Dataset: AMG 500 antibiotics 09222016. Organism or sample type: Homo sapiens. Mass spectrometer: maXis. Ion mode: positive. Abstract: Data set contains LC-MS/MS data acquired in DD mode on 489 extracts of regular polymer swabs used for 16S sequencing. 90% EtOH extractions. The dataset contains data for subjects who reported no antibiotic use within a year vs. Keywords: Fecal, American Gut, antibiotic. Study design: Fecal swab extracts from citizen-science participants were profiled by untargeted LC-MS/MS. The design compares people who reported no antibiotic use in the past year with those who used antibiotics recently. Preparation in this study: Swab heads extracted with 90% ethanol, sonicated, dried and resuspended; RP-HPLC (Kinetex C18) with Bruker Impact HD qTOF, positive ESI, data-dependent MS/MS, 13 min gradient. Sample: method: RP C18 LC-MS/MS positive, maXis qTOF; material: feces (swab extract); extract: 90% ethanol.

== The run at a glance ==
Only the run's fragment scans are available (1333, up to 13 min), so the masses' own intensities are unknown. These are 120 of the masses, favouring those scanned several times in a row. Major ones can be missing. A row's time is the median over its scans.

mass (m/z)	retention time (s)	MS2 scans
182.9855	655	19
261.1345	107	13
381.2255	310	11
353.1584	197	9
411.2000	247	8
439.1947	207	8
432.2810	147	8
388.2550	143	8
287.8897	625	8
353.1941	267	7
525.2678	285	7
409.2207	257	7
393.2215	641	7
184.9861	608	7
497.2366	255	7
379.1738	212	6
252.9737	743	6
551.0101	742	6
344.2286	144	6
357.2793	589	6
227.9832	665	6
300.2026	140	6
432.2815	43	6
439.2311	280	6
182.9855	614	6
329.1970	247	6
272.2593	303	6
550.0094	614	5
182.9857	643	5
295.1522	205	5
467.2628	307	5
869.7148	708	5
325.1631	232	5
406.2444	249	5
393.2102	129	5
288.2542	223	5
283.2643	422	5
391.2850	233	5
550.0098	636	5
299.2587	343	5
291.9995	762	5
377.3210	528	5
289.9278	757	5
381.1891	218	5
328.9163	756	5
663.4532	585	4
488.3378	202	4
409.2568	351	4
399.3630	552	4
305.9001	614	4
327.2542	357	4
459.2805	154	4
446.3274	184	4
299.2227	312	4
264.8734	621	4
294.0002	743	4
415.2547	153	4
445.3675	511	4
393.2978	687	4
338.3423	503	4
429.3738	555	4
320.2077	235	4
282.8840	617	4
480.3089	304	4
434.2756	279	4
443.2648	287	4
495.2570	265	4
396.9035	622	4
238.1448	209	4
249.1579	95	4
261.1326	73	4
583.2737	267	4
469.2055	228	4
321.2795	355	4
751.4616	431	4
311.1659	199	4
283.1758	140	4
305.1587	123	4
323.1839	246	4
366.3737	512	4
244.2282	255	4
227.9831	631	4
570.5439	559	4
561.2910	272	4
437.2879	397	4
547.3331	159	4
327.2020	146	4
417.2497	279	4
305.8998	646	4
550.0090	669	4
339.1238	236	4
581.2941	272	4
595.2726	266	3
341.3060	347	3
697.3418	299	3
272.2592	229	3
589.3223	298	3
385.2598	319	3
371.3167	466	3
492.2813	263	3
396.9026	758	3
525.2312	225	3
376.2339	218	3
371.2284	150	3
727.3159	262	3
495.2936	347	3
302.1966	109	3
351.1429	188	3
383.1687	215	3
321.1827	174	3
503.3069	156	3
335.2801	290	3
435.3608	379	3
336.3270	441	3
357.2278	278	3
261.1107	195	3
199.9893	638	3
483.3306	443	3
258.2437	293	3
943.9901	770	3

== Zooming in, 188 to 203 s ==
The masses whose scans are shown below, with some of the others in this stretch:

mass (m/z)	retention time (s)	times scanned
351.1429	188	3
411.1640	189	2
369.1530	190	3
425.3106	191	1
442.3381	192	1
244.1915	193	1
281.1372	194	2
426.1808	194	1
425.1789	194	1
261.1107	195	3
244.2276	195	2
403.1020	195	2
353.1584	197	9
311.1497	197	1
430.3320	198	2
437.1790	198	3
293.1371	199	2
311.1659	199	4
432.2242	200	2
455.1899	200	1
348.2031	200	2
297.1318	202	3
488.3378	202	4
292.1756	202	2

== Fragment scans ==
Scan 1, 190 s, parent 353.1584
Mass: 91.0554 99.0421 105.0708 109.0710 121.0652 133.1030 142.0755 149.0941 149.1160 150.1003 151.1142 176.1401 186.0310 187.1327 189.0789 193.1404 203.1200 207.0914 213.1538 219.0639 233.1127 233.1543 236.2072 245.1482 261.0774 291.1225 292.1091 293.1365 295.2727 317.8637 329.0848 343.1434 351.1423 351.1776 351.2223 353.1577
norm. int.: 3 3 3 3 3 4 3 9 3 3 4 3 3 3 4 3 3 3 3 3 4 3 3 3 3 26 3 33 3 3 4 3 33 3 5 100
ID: Tentative composition C16H26NaO7+.

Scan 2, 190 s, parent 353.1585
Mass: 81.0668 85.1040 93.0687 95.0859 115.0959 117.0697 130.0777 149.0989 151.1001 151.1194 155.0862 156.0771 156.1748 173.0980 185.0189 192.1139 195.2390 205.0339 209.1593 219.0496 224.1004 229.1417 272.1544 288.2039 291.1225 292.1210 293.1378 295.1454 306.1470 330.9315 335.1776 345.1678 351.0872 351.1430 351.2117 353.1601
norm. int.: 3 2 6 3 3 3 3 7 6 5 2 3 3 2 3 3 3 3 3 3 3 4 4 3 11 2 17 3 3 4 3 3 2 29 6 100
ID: Neutral losses: C2H4O2 to 293.1378. Fragments with one fitting formula: 155.0862 C12H11+, 117.0697 C9H9+, 95.0859 C7H11+. No confident formula. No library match.

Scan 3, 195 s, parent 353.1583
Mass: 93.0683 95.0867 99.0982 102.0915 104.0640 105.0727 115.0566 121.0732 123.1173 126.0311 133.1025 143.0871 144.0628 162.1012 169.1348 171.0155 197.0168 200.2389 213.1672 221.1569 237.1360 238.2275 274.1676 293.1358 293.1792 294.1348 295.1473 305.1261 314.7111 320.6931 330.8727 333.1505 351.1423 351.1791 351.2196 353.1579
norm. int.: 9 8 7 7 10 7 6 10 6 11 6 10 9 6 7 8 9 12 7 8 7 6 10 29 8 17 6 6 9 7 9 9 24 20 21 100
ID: The ion is C16H26NaO7+. A better scan would help confirm this.

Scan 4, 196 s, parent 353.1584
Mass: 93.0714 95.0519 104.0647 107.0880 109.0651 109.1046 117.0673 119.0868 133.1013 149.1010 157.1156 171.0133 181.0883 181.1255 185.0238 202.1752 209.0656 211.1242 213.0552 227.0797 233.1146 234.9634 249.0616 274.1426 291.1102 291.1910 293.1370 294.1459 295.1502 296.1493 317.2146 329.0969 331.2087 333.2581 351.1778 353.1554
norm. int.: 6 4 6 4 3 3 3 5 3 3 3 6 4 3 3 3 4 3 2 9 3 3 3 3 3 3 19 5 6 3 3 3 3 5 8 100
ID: Tentative composition C16H26NaO7+.

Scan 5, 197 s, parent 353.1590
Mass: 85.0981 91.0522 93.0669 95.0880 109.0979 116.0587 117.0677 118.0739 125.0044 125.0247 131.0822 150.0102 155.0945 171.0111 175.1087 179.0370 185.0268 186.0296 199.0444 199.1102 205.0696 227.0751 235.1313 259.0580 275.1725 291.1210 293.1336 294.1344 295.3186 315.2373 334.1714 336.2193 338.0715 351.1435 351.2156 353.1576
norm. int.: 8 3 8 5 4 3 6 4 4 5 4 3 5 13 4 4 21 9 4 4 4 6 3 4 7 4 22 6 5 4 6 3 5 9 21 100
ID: The ion is C16H26NaO7+. A better scan would help confirm this.

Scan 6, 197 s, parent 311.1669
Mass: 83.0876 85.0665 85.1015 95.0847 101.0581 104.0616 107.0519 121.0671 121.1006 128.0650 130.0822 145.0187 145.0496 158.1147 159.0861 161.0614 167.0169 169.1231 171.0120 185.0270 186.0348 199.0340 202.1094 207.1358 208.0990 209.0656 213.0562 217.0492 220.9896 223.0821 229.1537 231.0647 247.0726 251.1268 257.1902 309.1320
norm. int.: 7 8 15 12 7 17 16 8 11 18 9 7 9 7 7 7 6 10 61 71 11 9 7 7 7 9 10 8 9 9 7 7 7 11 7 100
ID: Fragments with one fitting formula: 169.1231 C10H17O2+, 121.1006 C9H13+, 85.1015 C6H13+. No confident formula. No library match.

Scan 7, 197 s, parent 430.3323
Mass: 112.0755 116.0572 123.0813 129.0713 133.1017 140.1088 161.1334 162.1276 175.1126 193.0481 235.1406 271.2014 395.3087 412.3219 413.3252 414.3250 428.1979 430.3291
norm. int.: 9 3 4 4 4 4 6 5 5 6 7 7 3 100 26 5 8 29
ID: The ion is C27H44NO3+. A better scan would help confirm this. Estimated probability 0.94.
Annotated peaks: 430.3291 precursor; 412.3219 C27H42NO2+; 175.1126 C12H15O+; 162.1276 C11H16N+; 161.1334 C12H17+; 112.0755 C6H10NO+

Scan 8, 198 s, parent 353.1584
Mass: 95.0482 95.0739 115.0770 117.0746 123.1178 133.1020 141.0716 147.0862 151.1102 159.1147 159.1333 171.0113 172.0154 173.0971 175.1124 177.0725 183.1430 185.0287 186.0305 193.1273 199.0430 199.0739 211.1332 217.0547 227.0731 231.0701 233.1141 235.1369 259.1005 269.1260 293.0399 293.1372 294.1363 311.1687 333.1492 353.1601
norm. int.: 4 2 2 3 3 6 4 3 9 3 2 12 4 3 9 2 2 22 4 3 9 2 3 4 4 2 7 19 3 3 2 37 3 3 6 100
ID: Neutral losses: C2H4O2 to 293.1372. Fragments with one fitting formula: 133.1020 C10H13+. No confident formula. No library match.

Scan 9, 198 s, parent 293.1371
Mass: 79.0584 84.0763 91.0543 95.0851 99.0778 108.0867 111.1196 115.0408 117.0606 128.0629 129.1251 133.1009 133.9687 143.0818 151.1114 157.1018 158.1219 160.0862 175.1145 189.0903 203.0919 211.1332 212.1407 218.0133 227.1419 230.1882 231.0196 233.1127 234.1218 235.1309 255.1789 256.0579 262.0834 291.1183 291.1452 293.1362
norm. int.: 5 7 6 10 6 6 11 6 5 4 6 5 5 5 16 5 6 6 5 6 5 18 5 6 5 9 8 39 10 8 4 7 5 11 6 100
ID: Tentative composition C14H22NaO5+.

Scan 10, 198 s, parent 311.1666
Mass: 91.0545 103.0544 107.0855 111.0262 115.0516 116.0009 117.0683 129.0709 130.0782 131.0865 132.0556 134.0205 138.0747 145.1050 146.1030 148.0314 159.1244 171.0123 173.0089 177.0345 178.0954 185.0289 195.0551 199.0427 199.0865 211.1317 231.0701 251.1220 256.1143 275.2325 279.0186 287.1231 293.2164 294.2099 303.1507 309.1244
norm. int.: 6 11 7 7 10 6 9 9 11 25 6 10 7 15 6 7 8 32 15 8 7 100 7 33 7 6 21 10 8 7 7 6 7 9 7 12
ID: Fragments with one fitting formula: 132.0556 C7H6N3+, 107.0855 C8H11+, 103.0544 C8H7+, 91.0545 C7H7+. No confident formula. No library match.

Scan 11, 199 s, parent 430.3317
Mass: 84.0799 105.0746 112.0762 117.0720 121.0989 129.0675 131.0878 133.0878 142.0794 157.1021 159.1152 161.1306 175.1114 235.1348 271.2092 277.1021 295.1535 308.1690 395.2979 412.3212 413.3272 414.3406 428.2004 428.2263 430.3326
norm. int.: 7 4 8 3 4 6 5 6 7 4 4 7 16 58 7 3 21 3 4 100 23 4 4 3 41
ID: The ion is C27H44NO3+. Estimated probability 0.95.
Annotated peaks: 430.3326 precursor; 412.3212 C27H42NO2+; 235.1348 C17H17N+•; 175.1114 C12H15O+; 112.0762 C6H10NO+; 84.0799 C5H10N+

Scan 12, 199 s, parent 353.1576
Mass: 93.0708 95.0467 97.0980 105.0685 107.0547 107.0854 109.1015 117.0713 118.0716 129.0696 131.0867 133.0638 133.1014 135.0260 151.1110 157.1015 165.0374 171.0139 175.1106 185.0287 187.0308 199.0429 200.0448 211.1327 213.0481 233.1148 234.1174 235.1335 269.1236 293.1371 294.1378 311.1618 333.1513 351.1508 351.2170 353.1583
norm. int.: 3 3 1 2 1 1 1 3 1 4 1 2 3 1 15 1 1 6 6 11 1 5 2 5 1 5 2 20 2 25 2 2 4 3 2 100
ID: Tentative composition C16H26NaO7+. Estimated probability 0.88.
Annotated peaks: 353.1583 precursor; 293.1371 C14H22NaO5+; 235.1335 C14H19O3+; 233.1148 C12H18NaO3+; 211.1327 C12H19O3+; 157.1015 C12H13+; 151.1110 C10H15O+; 133.1014 C10H13+; 129.0696 C10H9+; 109.1015 C8H13+; 107.0854 C8H11+; 95.0467 C4H8NaO+; 93.0708 C7H9+

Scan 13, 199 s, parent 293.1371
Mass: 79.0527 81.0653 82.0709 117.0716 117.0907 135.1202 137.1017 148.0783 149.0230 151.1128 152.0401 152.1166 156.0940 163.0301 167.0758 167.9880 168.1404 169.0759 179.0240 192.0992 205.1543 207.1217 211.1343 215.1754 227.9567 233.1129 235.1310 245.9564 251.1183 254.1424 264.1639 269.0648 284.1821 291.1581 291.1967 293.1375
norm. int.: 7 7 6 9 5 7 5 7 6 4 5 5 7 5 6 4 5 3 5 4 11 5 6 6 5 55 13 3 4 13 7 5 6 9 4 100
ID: Tentative composition C14H22NaO5+. A better scan would help confirm this.

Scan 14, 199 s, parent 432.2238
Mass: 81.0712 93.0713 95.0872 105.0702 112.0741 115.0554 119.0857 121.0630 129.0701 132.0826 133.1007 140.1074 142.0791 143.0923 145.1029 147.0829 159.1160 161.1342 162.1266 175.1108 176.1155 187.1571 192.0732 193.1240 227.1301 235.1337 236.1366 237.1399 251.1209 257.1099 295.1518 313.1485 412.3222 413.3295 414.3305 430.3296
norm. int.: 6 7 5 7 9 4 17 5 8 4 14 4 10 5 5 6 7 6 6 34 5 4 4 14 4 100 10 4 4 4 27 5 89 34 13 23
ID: Tentative composition C20H34NO9+.

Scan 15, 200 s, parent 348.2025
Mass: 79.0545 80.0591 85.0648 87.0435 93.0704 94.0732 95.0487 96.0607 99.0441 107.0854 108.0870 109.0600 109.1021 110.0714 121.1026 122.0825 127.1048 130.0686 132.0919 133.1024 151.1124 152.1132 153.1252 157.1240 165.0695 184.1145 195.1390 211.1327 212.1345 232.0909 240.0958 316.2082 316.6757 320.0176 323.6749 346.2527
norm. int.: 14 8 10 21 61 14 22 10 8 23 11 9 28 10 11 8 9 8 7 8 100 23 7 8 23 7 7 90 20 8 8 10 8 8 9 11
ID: Likely formula C16H26O7 ([M+NH4]+, ion C16H30NO7+). Estimated probability 0.76.
Structure candidates for C16H26O7 [M+NH4]+, most likely first: p-Mentha-1,8-diene-6,7-diol 7-glucoside, C=C(C)C1CC=C(COC2OC(CO)C(O)C(O)C2O)C(O)C1, p=0.14; Iridodial glucoside, CC1=COC(OC2OC(CO)C(O)C(O)C2O)C2C(C)CCC12, p=0.09; CC(=O)OCC1OC(C(C)(C)C)C(OC(C)=O)C1(C)OC(C)=O, p=0.08; other, p=0.69
Annotated peaks: 211.1327 C12H19O3+; 195.1390 C12H19O2+; 165.0695 C13H9+; 151.1124 C10H15O+; 109.1021 C8H13+; 107.0854 C8H11+; 99.0441 C5H7O2+; 95.0487 C6H7O+; 93.0704 C7H9+; 87.0435 C4H7O2+; 85.0648 C5H9O+; 79.0545 C6H7+

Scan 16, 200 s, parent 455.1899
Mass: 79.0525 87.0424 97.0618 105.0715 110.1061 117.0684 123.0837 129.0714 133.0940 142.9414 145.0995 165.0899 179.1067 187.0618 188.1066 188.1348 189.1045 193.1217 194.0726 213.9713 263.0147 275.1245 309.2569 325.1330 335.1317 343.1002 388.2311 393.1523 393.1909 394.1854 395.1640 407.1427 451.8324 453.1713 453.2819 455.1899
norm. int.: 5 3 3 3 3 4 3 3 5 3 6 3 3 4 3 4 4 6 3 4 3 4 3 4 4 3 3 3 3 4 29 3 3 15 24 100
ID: Tentative composition C20H32NaO10+.

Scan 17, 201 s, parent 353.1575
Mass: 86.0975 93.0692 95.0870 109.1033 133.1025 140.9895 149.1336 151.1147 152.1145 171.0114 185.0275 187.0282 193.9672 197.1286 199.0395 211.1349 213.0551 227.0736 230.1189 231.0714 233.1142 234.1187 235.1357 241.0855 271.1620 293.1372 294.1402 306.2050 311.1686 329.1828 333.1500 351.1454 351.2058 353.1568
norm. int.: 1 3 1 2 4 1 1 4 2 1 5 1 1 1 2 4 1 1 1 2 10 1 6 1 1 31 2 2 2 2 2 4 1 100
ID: Comes out with scan 15, and the two masses fit one molecule, C16H26O7, as [M+NH4]+ there and [M+Na]+ here. That would make the ion C16H26NaO7+.
Annotated peaks: 353.1568 precursor; 293.1372 C14H22NaO5+; 233.1142 C12H18NaO3+; 93.0692 C7H9+

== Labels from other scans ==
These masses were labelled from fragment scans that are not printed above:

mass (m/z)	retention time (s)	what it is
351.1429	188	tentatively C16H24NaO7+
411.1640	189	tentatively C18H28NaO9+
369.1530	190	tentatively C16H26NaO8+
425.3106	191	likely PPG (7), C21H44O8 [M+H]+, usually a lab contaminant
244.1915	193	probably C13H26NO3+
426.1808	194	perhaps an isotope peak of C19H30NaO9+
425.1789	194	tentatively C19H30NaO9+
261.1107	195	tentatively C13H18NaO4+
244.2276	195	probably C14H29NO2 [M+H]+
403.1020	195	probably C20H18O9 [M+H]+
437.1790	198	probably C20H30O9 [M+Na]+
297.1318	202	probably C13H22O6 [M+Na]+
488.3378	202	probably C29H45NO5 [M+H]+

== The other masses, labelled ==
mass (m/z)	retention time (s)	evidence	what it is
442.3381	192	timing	probably [M+NH4]+ of the molecule that gives 425.3106 (likely PPG (7)), usually a lab contaminant
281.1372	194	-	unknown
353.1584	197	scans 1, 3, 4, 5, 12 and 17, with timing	probably [M+Na]+ of the molecule that gives 348.2031 (C16H26O7)
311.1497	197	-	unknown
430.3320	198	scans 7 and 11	probably C27H44NO3+
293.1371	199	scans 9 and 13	tentatively C14H22NaO5+
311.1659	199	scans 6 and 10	unknown
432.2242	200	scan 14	tentatively C20H34NO9+
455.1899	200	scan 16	tentatively C20H32NaO10+
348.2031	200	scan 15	probably C16H26O7 [M+NH4]+
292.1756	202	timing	probably [M+NH4]+ of the molecule that gives 297.1318 (C13H22O6)

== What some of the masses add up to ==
- At 191 s, 2 masses probably come from one molecule, likely PPG (7) (C21H44O8), usually a lab contaminant: 425.3106 [M+H]+ and 442.3381 [M+NH4]+.
- At 200 s, 2 masses probably come from one molecule, C16H26O7: 348.2031 [M+NH4]+ and 353.1584 [M+Na]+.
- At 202 s, 2 masses probably come from one molecule, C13H22O6: 297.1318 [M+Na]+ and 292.1756 [M+NH4]+.